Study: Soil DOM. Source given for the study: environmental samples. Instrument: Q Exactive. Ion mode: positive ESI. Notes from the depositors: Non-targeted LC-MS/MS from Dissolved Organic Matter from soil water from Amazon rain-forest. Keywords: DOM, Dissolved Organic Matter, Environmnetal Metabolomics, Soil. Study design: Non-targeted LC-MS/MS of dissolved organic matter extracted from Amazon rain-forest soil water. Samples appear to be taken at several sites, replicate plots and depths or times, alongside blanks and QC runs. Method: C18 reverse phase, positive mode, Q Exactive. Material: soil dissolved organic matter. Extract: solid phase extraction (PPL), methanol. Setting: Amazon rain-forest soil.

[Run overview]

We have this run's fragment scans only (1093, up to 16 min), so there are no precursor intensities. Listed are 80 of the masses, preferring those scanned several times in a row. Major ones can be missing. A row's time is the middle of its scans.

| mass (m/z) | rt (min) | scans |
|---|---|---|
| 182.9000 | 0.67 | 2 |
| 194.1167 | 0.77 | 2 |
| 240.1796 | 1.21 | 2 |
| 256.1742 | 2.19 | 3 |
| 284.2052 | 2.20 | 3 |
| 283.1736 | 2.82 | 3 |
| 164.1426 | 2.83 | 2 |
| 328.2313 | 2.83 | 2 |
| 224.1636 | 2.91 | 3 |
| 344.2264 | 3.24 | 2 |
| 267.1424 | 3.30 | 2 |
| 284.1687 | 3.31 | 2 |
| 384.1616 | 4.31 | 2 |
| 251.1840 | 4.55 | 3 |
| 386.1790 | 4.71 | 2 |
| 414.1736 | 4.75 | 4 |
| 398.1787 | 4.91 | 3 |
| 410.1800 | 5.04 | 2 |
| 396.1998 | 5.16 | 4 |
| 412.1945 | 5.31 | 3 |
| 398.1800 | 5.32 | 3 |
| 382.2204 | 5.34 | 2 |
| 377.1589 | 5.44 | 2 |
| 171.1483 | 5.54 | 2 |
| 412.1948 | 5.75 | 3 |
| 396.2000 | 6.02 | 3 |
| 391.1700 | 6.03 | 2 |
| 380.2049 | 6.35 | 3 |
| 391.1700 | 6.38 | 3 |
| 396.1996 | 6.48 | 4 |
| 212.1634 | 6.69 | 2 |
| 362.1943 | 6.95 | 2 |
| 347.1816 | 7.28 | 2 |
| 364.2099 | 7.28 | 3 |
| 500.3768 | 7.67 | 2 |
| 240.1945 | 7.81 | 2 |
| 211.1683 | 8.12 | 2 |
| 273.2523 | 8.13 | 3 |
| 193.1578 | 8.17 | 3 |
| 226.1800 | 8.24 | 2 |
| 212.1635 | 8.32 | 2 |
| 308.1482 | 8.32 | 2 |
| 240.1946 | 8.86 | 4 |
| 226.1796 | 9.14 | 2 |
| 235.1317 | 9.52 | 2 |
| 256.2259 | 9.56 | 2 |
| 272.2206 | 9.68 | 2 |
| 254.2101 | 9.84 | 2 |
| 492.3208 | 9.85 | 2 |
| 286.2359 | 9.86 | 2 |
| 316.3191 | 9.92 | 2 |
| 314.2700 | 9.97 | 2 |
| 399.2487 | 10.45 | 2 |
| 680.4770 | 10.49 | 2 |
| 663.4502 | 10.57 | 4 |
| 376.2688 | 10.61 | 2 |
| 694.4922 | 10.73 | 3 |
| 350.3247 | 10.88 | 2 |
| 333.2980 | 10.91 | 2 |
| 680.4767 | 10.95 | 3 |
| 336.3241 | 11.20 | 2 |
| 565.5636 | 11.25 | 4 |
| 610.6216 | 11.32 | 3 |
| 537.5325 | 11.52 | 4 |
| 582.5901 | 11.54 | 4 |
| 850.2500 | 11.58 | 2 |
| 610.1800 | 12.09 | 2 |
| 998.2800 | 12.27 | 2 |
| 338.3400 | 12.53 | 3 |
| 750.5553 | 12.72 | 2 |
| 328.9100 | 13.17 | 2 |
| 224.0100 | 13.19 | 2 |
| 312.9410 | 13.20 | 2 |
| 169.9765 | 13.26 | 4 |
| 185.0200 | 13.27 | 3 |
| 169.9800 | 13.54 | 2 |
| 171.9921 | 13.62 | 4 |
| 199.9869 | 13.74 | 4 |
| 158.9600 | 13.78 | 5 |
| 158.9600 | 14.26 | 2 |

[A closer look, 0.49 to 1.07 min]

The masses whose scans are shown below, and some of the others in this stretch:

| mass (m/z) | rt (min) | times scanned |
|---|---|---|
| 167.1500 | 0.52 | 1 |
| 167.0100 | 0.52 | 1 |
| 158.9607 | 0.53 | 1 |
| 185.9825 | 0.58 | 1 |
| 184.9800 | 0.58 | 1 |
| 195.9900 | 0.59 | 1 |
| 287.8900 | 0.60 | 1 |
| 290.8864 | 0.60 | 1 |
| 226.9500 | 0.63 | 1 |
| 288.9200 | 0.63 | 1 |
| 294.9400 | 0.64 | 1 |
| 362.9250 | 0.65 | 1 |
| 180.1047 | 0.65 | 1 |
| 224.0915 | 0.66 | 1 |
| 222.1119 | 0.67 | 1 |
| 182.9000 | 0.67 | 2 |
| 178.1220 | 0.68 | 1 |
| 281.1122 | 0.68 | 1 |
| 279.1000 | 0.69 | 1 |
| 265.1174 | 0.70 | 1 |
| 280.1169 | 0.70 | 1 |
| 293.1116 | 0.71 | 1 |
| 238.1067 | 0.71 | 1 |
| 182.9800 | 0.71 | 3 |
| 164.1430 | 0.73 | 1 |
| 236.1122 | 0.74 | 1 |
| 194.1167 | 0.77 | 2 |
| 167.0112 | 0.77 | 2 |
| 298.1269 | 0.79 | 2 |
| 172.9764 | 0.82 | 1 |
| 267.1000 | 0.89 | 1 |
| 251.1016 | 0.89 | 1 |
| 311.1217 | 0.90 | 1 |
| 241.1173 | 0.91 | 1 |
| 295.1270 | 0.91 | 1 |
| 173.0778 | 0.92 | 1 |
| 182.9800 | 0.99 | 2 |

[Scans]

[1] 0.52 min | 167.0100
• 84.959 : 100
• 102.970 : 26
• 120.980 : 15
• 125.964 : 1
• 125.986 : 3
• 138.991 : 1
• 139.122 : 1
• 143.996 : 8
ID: Reads as calcium adduct ion (CaC3H8N2O2Na+).

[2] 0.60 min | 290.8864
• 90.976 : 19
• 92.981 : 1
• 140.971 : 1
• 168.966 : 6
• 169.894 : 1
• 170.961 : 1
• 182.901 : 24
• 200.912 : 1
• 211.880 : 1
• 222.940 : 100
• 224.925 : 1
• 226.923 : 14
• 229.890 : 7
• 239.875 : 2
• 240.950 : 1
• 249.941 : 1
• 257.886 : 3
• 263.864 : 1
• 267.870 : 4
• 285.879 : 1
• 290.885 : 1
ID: Reads as inorganic or metal-containing ion.

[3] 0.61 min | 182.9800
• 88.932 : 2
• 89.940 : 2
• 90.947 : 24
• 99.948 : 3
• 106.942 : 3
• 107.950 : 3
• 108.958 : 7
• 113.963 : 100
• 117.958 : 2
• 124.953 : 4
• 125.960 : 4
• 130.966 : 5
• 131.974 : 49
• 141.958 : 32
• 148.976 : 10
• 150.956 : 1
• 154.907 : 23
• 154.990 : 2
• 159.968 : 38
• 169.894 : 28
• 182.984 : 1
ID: Reads as inorganic or metal-containing ion.

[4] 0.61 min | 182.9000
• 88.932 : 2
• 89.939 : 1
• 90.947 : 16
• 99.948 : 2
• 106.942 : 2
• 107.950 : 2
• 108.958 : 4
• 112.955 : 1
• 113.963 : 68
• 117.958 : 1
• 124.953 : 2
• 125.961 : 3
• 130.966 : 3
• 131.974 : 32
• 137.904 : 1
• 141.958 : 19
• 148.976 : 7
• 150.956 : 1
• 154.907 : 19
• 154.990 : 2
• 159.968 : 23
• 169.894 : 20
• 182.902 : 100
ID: Reads as inorganic or metal-containing ion.

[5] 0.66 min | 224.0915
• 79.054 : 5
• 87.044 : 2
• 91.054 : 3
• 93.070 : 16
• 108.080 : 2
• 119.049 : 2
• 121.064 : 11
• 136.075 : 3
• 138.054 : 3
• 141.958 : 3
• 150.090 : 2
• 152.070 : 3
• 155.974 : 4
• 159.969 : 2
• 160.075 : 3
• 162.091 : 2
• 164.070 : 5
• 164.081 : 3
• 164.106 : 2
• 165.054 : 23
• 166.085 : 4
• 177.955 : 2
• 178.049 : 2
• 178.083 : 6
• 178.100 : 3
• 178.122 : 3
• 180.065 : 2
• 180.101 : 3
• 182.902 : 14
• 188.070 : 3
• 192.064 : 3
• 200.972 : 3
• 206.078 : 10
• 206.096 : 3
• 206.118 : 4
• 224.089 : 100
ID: Mass differences fit 2 H2O to 188.070, CO2 to 180.101, C2H4O2 to 164.070, CH2O2 + H2O to 160.075. By mass alone: 164.106 C10H14NO+, 150.090 C9H12NO+, 138.054 C7H8NO2+, 136.075 C8H10NO+, 121.064 C8H9O+, 108.080 C7H10N+, 93.070 C7H9+, 91.054 C7H7+, 87.044 C4H7O2+, 79.054 C6H7+.

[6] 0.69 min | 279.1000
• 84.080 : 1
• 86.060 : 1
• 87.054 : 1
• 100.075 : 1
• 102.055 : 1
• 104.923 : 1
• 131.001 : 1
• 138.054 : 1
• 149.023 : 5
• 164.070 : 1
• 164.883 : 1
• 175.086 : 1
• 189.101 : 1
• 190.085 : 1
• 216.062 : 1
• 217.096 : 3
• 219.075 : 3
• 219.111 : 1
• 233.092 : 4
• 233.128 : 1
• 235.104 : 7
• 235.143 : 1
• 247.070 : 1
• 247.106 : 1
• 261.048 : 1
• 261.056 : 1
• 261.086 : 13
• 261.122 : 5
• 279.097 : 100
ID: By mass alone: 102.055 C4H8NO2+, 100.075 C5H10NO+, 86.060 C4H8NO+, 84.080 C5H10N+.

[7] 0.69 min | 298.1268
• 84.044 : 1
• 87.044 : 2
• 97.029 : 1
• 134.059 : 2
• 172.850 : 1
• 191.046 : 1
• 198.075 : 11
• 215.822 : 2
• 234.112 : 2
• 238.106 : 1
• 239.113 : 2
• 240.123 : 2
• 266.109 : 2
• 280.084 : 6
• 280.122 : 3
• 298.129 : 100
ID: Ion formula probably C14H20NO6+. This ion alone may not settle the call.
Peak assignments: 84.044: C4H6NO+; 87.044: C4H7O2+; 97.029: C5H5O2+; 134.059: C8H8NO+ (loss of C6H12O5); 198.075: C9H12NO4+ (loss of C5H8O2); 234.112: C13H16NO3+ (loss of CH2O2 + H2O); 238.106: C12H16NO4+ (loss of C2H4O2); 240.123: C12H18NO4+ (loss of C2H2O2); 298.129: C14H20NO6+ (precursor)

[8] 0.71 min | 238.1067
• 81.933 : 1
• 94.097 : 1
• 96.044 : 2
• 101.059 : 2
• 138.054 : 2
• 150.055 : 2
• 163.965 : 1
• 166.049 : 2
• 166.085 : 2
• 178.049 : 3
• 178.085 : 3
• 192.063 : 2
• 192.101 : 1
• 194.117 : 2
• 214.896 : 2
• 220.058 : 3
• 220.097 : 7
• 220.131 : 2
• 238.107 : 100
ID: Ion formula probably C12H16NO4+.

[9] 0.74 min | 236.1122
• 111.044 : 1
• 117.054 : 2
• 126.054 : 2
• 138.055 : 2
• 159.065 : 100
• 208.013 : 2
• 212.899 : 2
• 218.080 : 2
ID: Likely triacetin, CC(=O)OCC(COC(C)=O)OC(C)=O (C9H14O6, [M+NH4]+).
Peak assignments: 159.065: C7H11O4+ (loss of C2H7NO2)
Possible structures for C9H14O6 [M+NH4]+ (probability): triacetin, CC(=O)OCC(COC(C)=O)OC(C)=O: 0.80; 1,1-diacetyloxypropan-2-yl acetate, CC(=O)OC(C)C(OC(C)=O)OC(C)=O: 0.04; something else: 0.16

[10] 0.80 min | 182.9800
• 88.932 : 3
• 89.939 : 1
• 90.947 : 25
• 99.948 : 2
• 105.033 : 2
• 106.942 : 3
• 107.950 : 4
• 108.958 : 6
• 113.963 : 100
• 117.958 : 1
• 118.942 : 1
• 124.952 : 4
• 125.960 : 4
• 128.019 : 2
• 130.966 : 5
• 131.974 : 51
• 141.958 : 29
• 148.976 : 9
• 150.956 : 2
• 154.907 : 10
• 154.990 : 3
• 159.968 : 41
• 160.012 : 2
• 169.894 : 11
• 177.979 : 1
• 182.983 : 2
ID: Reads as inorganic or metal-containing ion.

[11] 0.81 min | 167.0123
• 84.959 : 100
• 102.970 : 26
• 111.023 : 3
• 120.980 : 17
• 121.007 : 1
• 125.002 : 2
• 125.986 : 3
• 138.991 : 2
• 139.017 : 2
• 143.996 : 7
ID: Reads as inorganic or metal-containing ion.

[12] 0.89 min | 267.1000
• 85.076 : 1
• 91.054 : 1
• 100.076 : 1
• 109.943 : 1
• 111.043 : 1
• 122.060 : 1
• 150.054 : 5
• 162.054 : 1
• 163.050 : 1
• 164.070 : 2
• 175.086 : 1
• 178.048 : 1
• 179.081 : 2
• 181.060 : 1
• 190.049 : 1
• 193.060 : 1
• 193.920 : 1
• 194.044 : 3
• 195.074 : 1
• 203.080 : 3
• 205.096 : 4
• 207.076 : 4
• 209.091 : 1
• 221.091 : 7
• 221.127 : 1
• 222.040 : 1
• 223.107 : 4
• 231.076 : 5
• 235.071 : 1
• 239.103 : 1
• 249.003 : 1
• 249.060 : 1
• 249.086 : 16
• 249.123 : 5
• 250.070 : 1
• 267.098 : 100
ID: By mass alone: 122.060 C7H8NO+, 91.054 C7H7+, 85.076 C4H9N2+.

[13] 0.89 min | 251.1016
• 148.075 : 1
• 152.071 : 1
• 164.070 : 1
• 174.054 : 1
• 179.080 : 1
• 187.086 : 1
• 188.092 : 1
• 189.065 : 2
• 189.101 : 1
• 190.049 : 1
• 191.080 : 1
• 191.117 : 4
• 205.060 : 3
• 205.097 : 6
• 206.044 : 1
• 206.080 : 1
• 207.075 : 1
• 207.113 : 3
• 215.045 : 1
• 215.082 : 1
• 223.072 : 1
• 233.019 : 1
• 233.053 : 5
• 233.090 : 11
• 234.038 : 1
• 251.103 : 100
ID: The ion is C12H15N2O4+.
Peak assignments: 148.075: C9H10NO+ (loss of C3H5NO3); 152.071: C8H10NO2+ (loss of C4H5NO2); 164.070: C9H10NO2+ (loss of C3H5NO2); 174.054: C10H8NO2+ (loss of C2H7NO2); 179.080: C9H11N2O2+ (loss of C3H4O2); 187.086: C11H11N2O+ (loss of CH2O2 + H2O); 189.065: C10H9N2O2+ (loss of C2H6O2); 189.101: C11H13N2O+ (loss of CH2O3); 190.049: C10H8NO3+ (loss of C2H7NO); 191.080: C10H11N2O2+ (loss of C2H4O2); 205.060: C10H9N2O3+ (loss of C2H6O); 205.097: C11H13N2O2+ (loss of CH2O2); 206.044: C10H8NO4+ (loss of C2H7N); 206.080: C11H12NO3+ (loss of CH3NO); 207.075: C10H11N2O3+ (loss of C2H4O); 207.113: C11H15N2O2+ (loss of CO2); 233.090: C12H13N2O3+ (loss of H2O); 251.103: C12H15N2O4+ (precursor)

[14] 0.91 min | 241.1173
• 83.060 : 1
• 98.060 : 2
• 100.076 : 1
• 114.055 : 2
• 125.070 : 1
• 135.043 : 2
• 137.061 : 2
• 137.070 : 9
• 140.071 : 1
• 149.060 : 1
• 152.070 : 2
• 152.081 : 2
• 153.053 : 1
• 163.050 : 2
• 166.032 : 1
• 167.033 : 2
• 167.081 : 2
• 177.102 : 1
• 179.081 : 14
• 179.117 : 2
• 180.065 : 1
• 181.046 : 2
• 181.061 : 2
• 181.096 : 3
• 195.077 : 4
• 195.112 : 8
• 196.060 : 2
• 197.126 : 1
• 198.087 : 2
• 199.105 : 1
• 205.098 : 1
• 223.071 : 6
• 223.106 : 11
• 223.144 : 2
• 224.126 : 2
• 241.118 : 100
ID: The ion is C11H17N2O4+.
Peak assignments: 83.060: C4H7N2+ (loss of C7H10O4); 98.060: C5H8NO+ (loss of C6H9NO3); 100.076: C5H10NO+ (loss of C6H7NO3); 114.055: C5H8NO2+ (loss of C6H9NO2); 125.070: C6H9N2O+ (loss of C5H8O3); 135.043: C8H7O2+ (loss of C3H10N2O2); 137.070: C7H9N2O+ (loss of C4H8O3); 140.071: C7H10NO2+ (loss of C4H7NO2); 149.060: C9H9O2+ (loss of C2H8N2O2); 152.070: C8H10NO2+ (loss of C3H7NO2); 153.053: C8H9O3+ (loss of C3H8N2O); 163.050: C8H7N2O2+; 167.033: C8H7O4+ (loss of C3H10N2); 167.081: C8H11N2O2+ (loss of C3H6O2); 177.102: C10H13N2O+ (loss of CH2O2 + H2O); 179.081: C9H11N2O2+ (loss of C2H6O2); 179.117: C10H15N2O+ (loss of CH2O3); 180.065: C9H10NO3+ (loss of C2H7NO); 181.061: C8H9N2O3+ (loss of C3H8O); 181.096: C9H13N2O2+ (loss of C2H4O2); 195.112: C10H15N2O2+ (loss of CH2O2); 196.060: C9H10NO4+ (loss of C2H7N); 198.087: C10H14O4+•; 223.106: C11H15N2O3+ (loss of H2O); 241.118: C11H17N2O4+ (precursor)

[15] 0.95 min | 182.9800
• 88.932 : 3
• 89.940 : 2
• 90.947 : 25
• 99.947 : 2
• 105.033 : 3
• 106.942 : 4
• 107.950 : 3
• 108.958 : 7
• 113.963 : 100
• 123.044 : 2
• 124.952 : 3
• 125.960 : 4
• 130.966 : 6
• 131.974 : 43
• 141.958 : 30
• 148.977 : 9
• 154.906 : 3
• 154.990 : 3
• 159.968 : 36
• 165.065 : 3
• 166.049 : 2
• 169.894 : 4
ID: Reads as inorganic or metal-containing ion.

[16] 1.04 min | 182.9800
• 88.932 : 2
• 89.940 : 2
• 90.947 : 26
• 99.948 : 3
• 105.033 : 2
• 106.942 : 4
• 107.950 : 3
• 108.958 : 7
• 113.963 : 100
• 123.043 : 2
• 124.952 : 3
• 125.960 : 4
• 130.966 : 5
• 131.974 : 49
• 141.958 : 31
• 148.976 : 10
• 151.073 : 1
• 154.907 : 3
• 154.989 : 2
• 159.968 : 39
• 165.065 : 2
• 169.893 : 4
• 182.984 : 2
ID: Reads as inorganic or metal-containing ion.

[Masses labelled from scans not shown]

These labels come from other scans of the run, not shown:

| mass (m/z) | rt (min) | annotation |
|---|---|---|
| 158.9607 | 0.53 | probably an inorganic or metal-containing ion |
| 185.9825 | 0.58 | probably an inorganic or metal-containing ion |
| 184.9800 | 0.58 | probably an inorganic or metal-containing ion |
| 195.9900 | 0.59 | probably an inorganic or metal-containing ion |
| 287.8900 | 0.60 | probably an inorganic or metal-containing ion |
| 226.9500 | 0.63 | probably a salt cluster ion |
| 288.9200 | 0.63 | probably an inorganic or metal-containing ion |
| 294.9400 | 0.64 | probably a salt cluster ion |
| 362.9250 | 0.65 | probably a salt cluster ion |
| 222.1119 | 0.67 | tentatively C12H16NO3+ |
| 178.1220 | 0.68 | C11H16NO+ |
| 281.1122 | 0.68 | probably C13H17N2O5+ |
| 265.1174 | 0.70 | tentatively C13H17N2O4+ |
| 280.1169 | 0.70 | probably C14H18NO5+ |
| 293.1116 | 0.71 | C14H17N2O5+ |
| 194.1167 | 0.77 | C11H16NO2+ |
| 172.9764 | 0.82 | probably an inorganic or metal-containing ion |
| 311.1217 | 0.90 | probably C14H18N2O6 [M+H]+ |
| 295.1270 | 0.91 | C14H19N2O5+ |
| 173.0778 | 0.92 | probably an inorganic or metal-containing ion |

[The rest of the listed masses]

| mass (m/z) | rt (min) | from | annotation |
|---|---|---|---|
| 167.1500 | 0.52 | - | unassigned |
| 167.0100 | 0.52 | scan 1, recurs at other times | probably a calcium adduct ion (perhaps background, or a peak's tail) |
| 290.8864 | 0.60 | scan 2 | probably an inorganic or metal-containing ion |
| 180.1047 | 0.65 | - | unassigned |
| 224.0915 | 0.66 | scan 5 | unassigned |
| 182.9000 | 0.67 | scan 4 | probably an inorganic or metal-containing ion |
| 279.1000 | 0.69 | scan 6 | unassigned |
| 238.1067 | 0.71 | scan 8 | tentatively C12H16NO4+ |
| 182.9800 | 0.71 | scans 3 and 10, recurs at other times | probably an inorganic or metal-containing ion (perhaps background, or a peak's tail) |
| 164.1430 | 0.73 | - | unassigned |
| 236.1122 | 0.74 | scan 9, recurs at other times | likely triacetin, C9H14O6 [M+NH4]+ (perhaps background, or a peak's tail) |
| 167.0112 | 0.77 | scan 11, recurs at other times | probably an inorganic or metal-containing ion (perhaps background, or a peak's tail) |
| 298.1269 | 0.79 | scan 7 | tentatively C14H20NO6+ |
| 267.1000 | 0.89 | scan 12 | unassigned |
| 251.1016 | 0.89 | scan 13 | C12H15N2O4+ |
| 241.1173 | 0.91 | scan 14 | C11H17N2O4+ |
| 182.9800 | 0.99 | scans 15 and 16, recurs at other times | probably an inorganic or metal-containing ion (perhaps background, or a peak's tail) |